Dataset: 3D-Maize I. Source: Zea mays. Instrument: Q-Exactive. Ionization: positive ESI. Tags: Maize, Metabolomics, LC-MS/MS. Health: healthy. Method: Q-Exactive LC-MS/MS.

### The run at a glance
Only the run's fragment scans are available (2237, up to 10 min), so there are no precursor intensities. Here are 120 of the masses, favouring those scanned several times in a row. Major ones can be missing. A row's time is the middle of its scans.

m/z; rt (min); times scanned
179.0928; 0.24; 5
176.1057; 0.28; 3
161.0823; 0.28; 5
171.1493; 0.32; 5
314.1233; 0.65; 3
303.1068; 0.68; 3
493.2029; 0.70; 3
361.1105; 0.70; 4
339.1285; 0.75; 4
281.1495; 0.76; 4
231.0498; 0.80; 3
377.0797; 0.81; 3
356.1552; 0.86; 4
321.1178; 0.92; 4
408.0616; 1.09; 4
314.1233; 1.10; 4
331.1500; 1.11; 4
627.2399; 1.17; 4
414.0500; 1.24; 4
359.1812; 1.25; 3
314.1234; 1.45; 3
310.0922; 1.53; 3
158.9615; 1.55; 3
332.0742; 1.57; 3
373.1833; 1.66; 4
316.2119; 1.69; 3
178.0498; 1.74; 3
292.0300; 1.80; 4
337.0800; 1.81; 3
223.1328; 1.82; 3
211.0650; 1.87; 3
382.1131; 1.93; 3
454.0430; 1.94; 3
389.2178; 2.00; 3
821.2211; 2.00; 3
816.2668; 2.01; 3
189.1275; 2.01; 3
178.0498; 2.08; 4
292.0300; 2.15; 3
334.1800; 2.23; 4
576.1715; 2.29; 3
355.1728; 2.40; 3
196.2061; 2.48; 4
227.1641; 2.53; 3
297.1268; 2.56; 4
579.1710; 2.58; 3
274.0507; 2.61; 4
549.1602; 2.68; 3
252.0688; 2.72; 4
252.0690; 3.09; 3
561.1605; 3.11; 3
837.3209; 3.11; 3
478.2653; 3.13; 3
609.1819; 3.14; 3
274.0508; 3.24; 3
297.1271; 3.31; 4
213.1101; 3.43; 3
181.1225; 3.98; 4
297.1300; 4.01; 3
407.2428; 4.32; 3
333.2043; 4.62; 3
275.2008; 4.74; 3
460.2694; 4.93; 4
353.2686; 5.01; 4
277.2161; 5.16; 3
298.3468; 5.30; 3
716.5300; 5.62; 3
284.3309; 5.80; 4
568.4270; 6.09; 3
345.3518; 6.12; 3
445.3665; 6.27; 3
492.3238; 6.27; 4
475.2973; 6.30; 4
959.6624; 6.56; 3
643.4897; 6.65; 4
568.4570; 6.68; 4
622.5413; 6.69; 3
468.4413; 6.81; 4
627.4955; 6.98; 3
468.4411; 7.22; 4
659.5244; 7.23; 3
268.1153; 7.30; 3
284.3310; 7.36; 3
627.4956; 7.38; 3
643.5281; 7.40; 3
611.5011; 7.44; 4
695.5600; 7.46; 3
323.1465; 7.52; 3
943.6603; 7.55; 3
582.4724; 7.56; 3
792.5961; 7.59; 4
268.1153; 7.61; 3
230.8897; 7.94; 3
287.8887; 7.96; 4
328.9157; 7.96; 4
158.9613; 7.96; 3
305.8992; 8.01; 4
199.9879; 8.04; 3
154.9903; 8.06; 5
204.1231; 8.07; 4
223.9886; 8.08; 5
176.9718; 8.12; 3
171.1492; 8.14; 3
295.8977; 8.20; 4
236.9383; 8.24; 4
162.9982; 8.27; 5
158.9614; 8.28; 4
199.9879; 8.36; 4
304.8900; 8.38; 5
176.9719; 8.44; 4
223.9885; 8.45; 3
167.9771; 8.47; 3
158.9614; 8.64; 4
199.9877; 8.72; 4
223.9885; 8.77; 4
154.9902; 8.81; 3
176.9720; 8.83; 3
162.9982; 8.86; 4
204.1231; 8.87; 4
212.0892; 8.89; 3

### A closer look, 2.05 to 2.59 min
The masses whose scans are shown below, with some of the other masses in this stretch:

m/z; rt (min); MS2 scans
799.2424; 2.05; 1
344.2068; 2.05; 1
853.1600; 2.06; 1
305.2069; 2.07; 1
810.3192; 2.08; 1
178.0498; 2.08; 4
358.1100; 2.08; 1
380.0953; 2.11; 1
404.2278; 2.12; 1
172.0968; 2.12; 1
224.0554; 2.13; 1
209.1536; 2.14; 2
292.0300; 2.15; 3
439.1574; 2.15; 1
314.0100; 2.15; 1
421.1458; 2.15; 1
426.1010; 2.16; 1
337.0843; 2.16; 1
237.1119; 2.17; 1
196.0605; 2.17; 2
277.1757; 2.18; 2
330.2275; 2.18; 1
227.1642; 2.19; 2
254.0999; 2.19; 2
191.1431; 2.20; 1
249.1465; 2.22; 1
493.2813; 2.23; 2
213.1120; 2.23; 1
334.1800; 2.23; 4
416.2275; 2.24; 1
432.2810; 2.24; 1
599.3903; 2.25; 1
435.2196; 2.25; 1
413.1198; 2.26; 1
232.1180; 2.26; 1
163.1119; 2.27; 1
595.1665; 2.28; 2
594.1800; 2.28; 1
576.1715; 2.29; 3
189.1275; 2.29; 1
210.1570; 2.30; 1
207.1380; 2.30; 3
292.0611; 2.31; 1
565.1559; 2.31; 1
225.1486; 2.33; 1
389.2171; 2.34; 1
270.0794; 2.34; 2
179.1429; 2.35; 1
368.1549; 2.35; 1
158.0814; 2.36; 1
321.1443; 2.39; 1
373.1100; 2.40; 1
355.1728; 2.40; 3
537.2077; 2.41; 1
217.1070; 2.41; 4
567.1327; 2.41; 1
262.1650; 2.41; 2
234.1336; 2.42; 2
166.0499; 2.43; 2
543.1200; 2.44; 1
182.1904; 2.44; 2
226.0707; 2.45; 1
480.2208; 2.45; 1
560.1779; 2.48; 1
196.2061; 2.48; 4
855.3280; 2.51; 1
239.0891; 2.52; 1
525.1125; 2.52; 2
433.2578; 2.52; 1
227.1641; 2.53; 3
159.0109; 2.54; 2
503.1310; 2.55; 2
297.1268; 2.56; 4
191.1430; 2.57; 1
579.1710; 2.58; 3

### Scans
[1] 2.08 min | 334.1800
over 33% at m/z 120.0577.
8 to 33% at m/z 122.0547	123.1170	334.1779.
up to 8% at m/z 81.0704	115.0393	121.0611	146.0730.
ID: C16H29ClNO4+; most likely C16H28ClNO4 as [M+H]+. No structure assigned. Estimated probability 0.76.
Ranked candidates for C16H28ClNO4 [M+H]+: CC1(C)CC(OC(=O)CCCC(=O)O)CC(C)(C)N1CCCl (in silico): 0.14; something else: 0.86
Fragment ions: 334.1779 precursor; 120.0577 C5H11ClN+; 81.0704 C6H9+

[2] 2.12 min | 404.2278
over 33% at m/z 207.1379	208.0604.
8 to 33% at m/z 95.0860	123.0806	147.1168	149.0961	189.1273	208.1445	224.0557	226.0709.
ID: Composition C19H34NO8+; not identified further. Estimated probability 0.98.
Fragment ions: 208.0604 C10H10NO4+; 207.1379 C13H19O2+; 189.1273 C13H17O+; 149.0961 C10H13O+; 147.1168 C11H15+; 123.0806 C8H11O+; 95.0860 C7H11+

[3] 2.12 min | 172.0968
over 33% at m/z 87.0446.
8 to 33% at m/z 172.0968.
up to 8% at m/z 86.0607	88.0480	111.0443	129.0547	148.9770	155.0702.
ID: Composition C8H14NO3+; not identified further. Estimated probability 0.99.
Fragment ions: 172.0968 precursor; 155.0702 C8H11O3+ (NH3 lost); 87.0446 C4H7O2+ (C4H7NO lost)

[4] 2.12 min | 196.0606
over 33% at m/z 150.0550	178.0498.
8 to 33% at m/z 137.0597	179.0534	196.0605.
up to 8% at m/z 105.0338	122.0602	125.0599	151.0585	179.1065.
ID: Composition C9H10NO4+; not identified further. Possibly formed in the source. Estimated probability 1.00.
Fragment ions: 196.0605 precursor; 178.0498 C9H8NO3+ (H2O lost); 150.0550 C8H8NO2+ (CH2O2 lost); 137.0597 C8H9O2+ (CHNO2 lost); 125.0599 C7H9O2+ (C2HNO2 lost); 122.0602 C7H8NO+ (C2H2O3 lost); 105.0338 C7H5O+ (C2H5NO3 lost)

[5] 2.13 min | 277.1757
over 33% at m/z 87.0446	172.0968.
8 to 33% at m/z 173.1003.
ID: Best ion formula, uncertain: C12H25N2O5+. Estimated probability 0.90.
Fragment ions: 172.0968 C8H14NO3+; 87.0446 C4H7O2+

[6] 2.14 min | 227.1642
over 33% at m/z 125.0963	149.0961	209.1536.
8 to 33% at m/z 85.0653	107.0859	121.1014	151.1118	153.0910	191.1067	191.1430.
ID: C13H23O3+; most likely C13H22O3 as [M+H]+. No structure assigned. Estimated probability 0.95.
Fragment ions: 209.1536 C13H21O2+ (H2O lost); 191.1430 C13H19O+ (2 H2O lost); 153.0910 C9H13O2+ (C4H10O lost); 151.1118 C10H15O+ (C3H8O2 lost); 149.0961 C10H13O+; 125.0963 C8H13O+; 107.0859 C8H11+; 85.0653 C5H9O+

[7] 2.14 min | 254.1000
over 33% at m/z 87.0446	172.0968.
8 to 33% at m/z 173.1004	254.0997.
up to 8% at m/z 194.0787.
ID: Tentatively 2-[acetyl(2-acetyloxyethyl)amino]ethyl acetate, CC(=O)OCCN(CCOC(C)=O)C(C)=O (C10H17NO5, [M+Na]+). Estimated probability 0.64.
Ranked candidates for C10H17NO5 [M+Na]+: 2-[acetyl(2-acetyloxyethyl)amino]ethyl acetate, CC(=O)OCCN(CCOC(C)=O)C(C)=O: 0.64; something else: 0.36
Fragment ions: 254.0997 precursor; 194.0787 C8H13NNaO3+ (C2H4O2 lost); 172.0968 C8H14NO3+ (C2H3NaO2 lost); 87.0446 C4H7O2+

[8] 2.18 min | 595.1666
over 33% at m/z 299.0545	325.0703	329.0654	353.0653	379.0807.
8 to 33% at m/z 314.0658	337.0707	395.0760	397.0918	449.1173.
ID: Composition C27H31O15+; not identified further. Estimated probability 1.00.
Fragment ions: 397.0918 C21H17O8+; 353.0653 C19H13O7+; 337.0707 C19H13O6+; 329.0654 C17H13O7+; 325.0703 C18H13O6+; 314.0658 C13H14O9+•; 299.0545 C16H11O6+

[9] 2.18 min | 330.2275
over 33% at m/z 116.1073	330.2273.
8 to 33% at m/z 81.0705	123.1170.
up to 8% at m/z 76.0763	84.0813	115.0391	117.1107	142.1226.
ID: C17H32NO5+; most likely C17H31NO5 as [M+H]+. No structure assigned. Estimated probability 0.96. Class: Fatty Acyls.
Ranked candidates for C17H31NO5 [M+H]+: COCCN1C(C)(C)CC(OC(=O)CCCC(=O)O)CC1(C)C (in silico): 0.09; COCCN1C(C)(C)CC(OC(=O)CCC(=O)OC)CC1(C)C (in silico): 0.06; something else: 0.85
Fragment ions: 330.2273 precursor; 142.1226 C8H16NO+; 116.1073 C6H14NO+; 115.0391 C5H7O3+; 84.0813 C5H10N+; 81.0705 C6H9+; 76.0763 C3H10NO+

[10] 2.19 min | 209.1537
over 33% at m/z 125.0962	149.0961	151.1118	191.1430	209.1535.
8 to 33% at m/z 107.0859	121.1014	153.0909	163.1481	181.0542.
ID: Composition C13H21O2+; not identified further. Estimated probability 1.00.
Fragment ions: 209.1535 precursor; 191.1430 C13H19O+ (H2O lost); 163.1481 C12H19+ (CH2O2 lost); 153.0909 C9H13O2+ (C4H8 lost); 151.1118 C10H15O+ (C3H6O lost); 149.0961 C10H13O+ (C3H8O lost); 125.0962 C8H13O+ (C5H8O lost); 107.0859 C8H11+

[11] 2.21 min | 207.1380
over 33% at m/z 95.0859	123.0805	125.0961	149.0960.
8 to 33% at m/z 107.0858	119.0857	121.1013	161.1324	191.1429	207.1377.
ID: Composition C13H19O2+; not identified further. Estimated probability 1.00.
Fragment ions: 207.1377 precursor; 161.1324 C12H17+ (CH2O2 lost); 149.0960 C10H13O+ (C3H6O lost); 125.0961 C8H13O+ (C5H6O lost); 123.0805 C8H11O+ (C5H8O lost); 119.0857 C9H11+ (C4H8O2 lost); 107.0858 C8H11+; 95.0859 C7H11+

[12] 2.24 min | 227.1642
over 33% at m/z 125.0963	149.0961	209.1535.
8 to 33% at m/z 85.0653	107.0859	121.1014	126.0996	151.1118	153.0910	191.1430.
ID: C13H23O3+; most likely C13H22O3 as [M+H]+. No structure assigned. Estimated probability 0.97.
Fragment ions: 209.1535 C13H21O2+ (H2O lost); 191.1430 C13H19O+ (2 H2O lost); 153.0910 C9H13O2+ (C4H10O lost); 151.1118 C10H15O+ (C3H8O2 lost); 149.0961 C10H13O+; 125.0963 C8H13O+; 107.0859 C8H11+; 85.0653 C5H9O+

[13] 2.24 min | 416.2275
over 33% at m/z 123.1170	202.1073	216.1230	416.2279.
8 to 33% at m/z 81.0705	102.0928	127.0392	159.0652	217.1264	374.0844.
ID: C20H34NO8+; most likely C20H33NO8 as [M+H]+. No structure assigned. Estimated probability 0.93.
Fragment ions: 416.2279 precursor; 216.1230 C10H18NO4+; 202.1073 C9H16NO4+; 159.0652 C7H11O4+; 127.0392 C6H7O3+; 81.0705 C6H9+

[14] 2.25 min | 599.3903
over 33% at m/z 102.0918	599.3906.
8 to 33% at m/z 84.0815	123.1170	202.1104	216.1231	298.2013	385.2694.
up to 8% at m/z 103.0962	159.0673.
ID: By mass alone: 102.0918 C5H12NO+, 84.0815 C5H10N+.

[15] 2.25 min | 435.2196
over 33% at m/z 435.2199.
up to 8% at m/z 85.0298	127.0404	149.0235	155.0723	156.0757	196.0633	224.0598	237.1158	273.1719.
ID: Unassigned.

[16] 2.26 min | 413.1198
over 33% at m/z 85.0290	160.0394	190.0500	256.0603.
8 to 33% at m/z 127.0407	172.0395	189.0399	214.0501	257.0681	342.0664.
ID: By mass alone: 85.0290 C4H5O2+.

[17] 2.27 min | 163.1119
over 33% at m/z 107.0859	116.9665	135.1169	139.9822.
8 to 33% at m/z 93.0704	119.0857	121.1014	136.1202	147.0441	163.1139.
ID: Composition C11H15O+; not identified further. Possibly formed in the source. Estimated probability 0.92.
Fragment ions: 163.1139 precursor; 135.1169 C10H15+ (CO lost); 119.0857 C9H11+ (C2H4O lost); 107.0859 C8H11+ (C3H4O lost); 93.0704 C7H9+ (C4H6O lost)

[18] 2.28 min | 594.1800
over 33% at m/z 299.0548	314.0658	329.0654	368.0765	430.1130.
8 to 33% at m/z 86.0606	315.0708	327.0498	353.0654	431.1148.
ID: C27H32NO14+; most likely C27H31NO14 as [M+H]+. No structure assigned. Estimated probability 0.94.
Fragment ions: 430.1130 C21H20NO9+; 368.0765 C19H14NO7+; 353.0654 C19H13O7+; 329.0654 C17H13O7+; 327.0498 C17H11O7+; 314.0658 C16H12NO6+; 299.0548 C16H11O6+; 86.0606 C4H8NO+

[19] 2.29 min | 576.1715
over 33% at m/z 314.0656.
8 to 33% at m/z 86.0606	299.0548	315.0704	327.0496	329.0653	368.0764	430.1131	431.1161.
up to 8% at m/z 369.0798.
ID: Appears at about the same time as scan 18, and together they fit one molecule, C27H31NO14, as [M+H]+ there and [M+H-H2O]+ here. So this ion is probably C27H30NO13+.
Fragment ions: 430.1131 C21H20NO9+; 368.0764 C19H14NO7+; 329.0653 C17H13O7+; 327.0496 C17H11O7+; 314.0656 C16H12NO6+; 299.0548 C16H11O6+; 86.0606 C4H8NO+

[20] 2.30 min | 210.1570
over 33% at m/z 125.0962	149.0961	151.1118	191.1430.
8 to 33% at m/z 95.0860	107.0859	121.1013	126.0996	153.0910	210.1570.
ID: Composition C13H21O2+; not identified further. What was isolated is the M+1 isotope of that ion. Estimated probability 0.98.

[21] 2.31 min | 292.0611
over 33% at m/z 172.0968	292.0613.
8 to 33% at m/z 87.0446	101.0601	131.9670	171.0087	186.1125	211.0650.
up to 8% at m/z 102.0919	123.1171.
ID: By mass alone: 102.0919 C5H12NO+, 101.0601 C5H9O2+, 87.0446 C4H7O2+.

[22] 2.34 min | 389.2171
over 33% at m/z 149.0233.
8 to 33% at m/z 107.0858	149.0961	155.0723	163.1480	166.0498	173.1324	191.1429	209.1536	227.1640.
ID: C19H33O8+; most likely C19H32O8 as [M+H]+. No structure assigned. Estimated probability 0.96.
Fragment ions: 227.1640 C13H23O3+; 209.1536 C13H21O2+; 191.1429 C13H19O+; 173.1324 C13H17+; 163.1480 C12H19+; 149.0961 C10H13O+; 149.0233 C8H5O3+; 107.0858 C8H11+

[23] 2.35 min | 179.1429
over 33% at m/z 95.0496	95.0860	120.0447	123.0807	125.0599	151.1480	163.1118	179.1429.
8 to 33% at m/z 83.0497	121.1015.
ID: Composition C12H19O+; not identified further. Estimated probability 0.99.
Ranked candidates for C12H18O [M+H]+: 3-(6,6-dimethyl-2-bicyclo[3.1.1]hept-2-enyl)propanal, CC1(C)C2CC=C(CCC=O)C1C2: 0.06; 2-(2-methyl-5-prop-1-en-2-ylcyclohex-2-en-1-yl)acetaldehyde, C=C(C)C1CC=C(C)C(CC=O)C1: 0.04; 11,12,13-tris-nor-Eremofil-1(10)-en-7-one, CC1CCC=C2CCC(=O)CC21C: 0.04; something else: 0.86
Fragment ions: 179.1429 precursor; 163.1118 C11H15O+ (CH4 lost); 151.1480 C11H19+ (CO lost); 123.0807 C8H11O+ (C4H8 lost); 95.0860 C7H11+ (C5H8O lost); 95.0496 C6H7O+ (C6H12 lost); 83.0497 C5H7O+ (C7H12 lost)

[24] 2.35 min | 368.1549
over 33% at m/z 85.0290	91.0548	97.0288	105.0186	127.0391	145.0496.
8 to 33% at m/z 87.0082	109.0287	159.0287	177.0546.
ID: C14H26NO10+; most likely C14H22O10 as [M+NH4]+. No structure assigned. Estimated probability 0.97.
Fragment ions: 177.0546 C10H9O3+; 159.0287 C6H7O5+; 145.0496 C6H9O4+; 127.0391 C6H7O3+; 109.0287 C6H5O2+; 105.0186 C3H5O4+; 97.0288 C5H5O2+; 91.0548 C7H7+; 87.0082 C3H3O3+; 85.0290 C4H5O2+

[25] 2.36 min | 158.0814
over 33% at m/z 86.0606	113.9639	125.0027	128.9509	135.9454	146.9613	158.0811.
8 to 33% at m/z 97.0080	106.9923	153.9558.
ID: Composition C7H12NO3+; not identified further. Another ion of the same compound would help confirm this. Some main peaks are unassigned, so the spectrum may be mixed.

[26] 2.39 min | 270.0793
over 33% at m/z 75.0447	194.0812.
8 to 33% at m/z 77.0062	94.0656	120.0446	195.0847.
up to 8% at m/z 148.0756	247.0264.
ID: Best ion formula, uncertain: C12H16NO4S+. Estimated probability 0.64.
Fragment ions: 194.0812 C10H12NO3+ (C2H4OS lost); 120.0446 C7H6NO+; 94.0656 C6H8N+; 77.0062 C2H5OS+; 75.0447 C3H7O2+

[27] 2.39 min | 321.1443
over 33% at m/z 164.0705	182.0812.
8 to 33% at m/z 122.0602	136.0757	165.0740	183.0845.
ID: Composition C16H21N2O5+; not identified further. Estimated probability 0.98.
Fragment ions: 182.0812 C9H12NO3+; 164.0705 C9H10NO2+; 136.0757 C8H10NO+; 122.0602 C7H8NO+

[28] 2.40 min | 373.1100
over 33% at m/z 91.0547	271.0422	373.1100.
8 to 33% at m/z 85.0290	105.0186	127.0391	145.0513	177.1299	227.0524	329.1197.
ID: Appears at about the same time as scan 24, and the two masses fit one molecule, C14H22O10, as [M+NH4]+ there and [M+Na]+ here. That would make the ion C14H22NaO10+.
Fragment ions: 373.1100 precursor; 271.0422 C9H12NaO8+; 227.0524 C8H12NaO6+; 127.0391 C6H7O3+; 105.0186 C3H5O4+; 91.0547 C7H7+; 85.0290 C4H5O2+

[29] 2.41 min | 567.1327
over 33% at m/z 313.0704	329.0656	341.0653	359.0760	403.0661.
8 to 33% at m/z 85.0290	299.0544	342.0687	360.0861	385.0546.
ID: By mass alone: 85.0290 C4H5O2+.

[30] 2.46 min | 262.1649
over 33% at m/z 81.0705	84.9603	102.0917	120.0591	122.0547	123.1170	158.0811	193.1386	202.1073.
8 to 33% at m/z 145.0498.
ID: Best ion formula, uncertain: C12H24NO5+. Estimated probability 0.66.
Fragment ions: 202.1073 C9H16NO4+ (C3H8O lost); 158.0811 C7H12NO3+; 145.0498 C6H9O4+; 102.0917 C5H12NO+; 81.0705 C6H9+

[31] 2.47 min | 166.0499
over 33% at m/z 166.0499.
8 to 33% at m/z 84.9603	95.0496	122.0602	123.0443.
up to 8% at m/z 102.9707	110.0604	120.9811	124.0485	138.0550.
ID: Composition C8H8NO3+; not identified further. Estimated probability 0.96.
Fragment ions: 166.0499 precursor; 138.0550 C7H8NO2+ (CO lost); 123.0443 C7H7O2+ (HNCO lost); 122.0602 C7H8NO+ (CO2 lost); 110.0604 C6H8NO+ (C2O2 lost); 95.0496 C6H7O+ (C2HNO2 lost)

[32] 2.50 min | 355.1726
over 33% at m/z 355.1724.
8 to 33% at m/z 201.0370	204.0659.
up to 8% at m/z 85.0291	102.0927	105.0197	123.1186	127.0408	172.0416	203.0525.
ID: C16H28NaO7+; most likely C16H28O7 as [M+Na]+. No structure assigned. A better scan would help confirm this. Estimated probability 0.80.
Fragment ions: 355.1724 precursor; 203.0525 C6H12NaO6+; 201.0370 C6H10NaO6+; 85.0291 C4H5O2+

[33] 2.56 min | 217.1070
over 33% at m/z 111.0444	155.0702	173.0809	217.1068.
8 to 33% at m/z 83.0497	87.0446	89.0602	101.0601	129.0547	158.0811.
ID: [M+H]+ of C10H16O5; a weak lead is Lactone G (AA-DEG), O=C1CCCCC(=O)OCCOCCO1 or something close to it. Estimated probability 0.62.
Ranked candidates for C10H16O5 [M+H]+: Lactone G (AA-DEG), O=C1CCCCC(=O)OCCOCCO1: 0.31; something else: 0.69
Fragment ions: 217.1068 precursor; 173.0809 C8H13O4+ (C2H4O lost); 155.0702 C8H11O3+ (C2H6O2 lost); 129.0547 C6H9O3+ (C4H8O2 lost); 111.0444 C6H7O2+; 101.0601 C5H9O2+; 89.0602 C4H9O2+; 87.0446 C4H7O2+; 83.0497 C5H7O+

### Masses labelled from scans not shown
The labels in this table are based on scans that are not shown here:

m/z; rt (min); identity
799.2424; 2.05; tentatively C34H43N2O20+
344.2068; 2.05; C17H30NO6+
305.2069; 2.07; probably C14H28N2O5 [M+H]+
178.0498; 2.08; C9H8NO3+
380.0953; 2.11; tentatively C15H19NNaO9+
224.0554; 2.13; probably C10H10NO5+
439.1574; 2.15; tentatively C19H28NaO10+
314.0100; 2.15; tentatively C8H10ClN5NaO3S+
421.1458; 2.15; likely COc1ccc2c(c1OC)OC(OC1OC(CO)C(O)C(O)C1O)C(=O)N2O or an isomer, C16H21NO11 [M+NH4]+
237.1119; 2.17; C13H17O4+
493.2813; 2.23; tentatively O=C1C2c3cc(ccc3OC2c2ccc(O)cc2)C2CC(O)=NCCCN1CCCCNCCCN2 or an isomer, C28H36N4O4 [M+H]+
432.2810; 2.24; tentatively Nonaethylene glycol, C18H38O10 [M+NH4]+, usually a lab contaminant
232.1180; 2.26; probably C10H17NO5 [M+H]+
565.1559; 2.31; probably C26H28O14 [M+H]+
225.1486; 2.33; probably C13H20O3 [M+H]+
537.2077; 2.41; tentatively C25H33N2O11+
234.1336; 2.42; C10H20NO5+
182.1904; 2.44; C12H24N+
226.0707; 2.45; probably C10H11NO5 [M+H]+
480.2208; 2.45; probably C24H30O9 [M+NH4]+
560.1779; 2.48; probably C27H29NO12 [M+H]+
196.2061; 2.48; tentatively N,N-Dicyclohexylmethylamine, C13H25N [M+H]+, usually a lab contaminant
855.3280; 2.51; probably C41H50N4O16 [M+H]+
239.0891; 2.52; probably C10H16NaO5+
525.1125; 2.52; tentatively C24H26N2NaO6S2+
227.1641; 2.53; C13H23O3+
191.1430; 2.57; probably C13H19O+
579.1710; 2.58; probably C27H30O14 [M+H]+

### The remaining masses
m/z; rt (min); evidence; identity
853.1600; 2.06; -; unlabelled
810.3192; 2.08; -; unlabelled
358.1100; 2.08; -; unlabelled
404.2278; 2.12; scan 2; C19H34NO8+
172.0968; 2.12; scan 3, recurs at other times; C8H14NO3+ (perhaps background, or a peak's tail)
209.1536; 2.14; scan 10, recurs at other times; C13H21O2+ (perhaps background, or a peak's tail)
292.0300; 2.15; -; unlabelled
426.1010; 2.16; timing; probably [M+Na]+ of the molecule that gives 421.1458 (C16H21NO11)
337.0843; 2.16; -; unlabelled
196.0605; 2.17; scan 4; C9H10NO4+
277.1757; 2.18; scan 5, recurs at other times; tentatively C12H25N2O5+ (perhaps background, or a peak's tail)
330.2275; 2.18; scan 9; probably C17H31NO5 [M+H]+
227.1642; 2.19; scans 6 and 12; probably C13H22O3 [M+H]+
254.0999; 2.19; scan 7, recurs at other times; tentatively 2-[acetyl(2-acetyloxyethyl)amino]ethyl acetate, C10H17NO5 [M+Na]+, usually a lab contaminant (perhaps background, or a peak's tail)
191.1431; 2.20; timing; probably [M+H-2H2O]+ of the molecule that gives 227.1642 (C13H22O3)
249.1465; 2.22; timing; probably [M+Na]+ of the molecule that gives 227.1642 (C13H22O3)
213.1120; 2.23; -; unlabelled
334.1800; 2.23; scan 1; probably C16H28ClNO4 [M+H]+
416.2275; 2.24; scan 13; probably C20H33NO8 [M+H]+
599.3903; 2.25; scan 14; unlabelled
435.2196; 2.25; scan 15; unlabelled
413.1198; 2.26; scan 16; unlabelled
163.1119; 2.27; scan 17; probably C11H15O+
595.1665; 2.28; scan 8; C27H31O15+
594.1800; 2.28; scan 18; probably C27H31NO14 [M+H]+
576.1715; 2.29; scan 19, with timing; probably [M+H-H2O]+ of the molecule that gives 594.1800 (C27H31NO14)
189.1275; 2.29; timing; probably [M+H-2H2O]+ of the molecule that gives 225.1486 (C13H20O3)
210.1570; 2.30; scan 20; perhaps an isotope peak of C13H21O2+
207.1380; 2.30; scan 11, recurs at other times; C13H19O2+ (perhaps background, or a peak's tail)
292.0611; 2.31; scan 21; unlabelled
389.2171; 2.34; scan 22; probably C19H32O8 [M+H]+
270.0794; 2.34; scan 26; tentatively C12H16NO4S+
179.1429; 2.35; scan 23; C12H19O+
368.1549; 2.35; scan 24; probably C14H22O10 [M+NH4]+
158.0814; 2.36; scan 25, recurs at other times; probably C7H12NO3+ (the spectrum may be mixed) (perhaps background, or a peak's tail)
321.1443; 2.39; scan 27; C16H21N2O5+
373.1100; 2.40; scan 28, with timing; probably [M+Na]+ of the molecule that gives 368.1549 (C14H22O10)
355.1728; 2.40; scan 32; probably C16H28O7 [M+Na]+
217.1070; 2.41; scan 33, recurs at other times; tentatively Lactone G (AA-DEG) or an isomer, C10H16O5 [M+H]+, usually a lab contaminant (perhaps background, or a peak's tail)
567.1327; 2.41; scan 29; unlabelled
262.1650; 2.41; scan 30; tentatively C12H24NO5+
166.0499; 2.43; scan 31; C8H8NO3+
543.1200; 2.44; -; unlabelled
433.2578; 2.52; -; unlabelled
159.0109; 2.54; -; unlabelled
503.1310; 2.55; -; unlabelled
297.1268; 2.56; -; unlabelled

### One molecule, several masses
- At 2.15 min, 2 masses probably come from one molecule, likely COc1ccc2c(c1OC)OC(OC1OC(CO)C(O)C(O)C1O)C(=O)N2O or an isomer (C16H21NO11): 421.1458 [M+NH4]+ and 426.1010 [M+Na]+.
- At 2.19 min, 3 masses probably come from one molecule, C13H22O3: 227.1642 [M+H]+, 249.1465 [M+Na]+ and 191.1431 [M+H-2H2O]+.
- At 2.28 min, 2 masses probably come from one molecule, C27H31NO14: 594.1800 [M+H]+ and 576.1715 [M+H-H2O]+.
- At 2.33 min, 2 masses probably come from one molecule, C13H20O3: 225.1486 [M+H]+ and 189.1275 [M+H-2H2O]+.
- At 2.35 min, 2 masses probably come from one molecule, C14H22O10: 368.1549 [M+NH4]+ and 373.1100 [M+Na]+.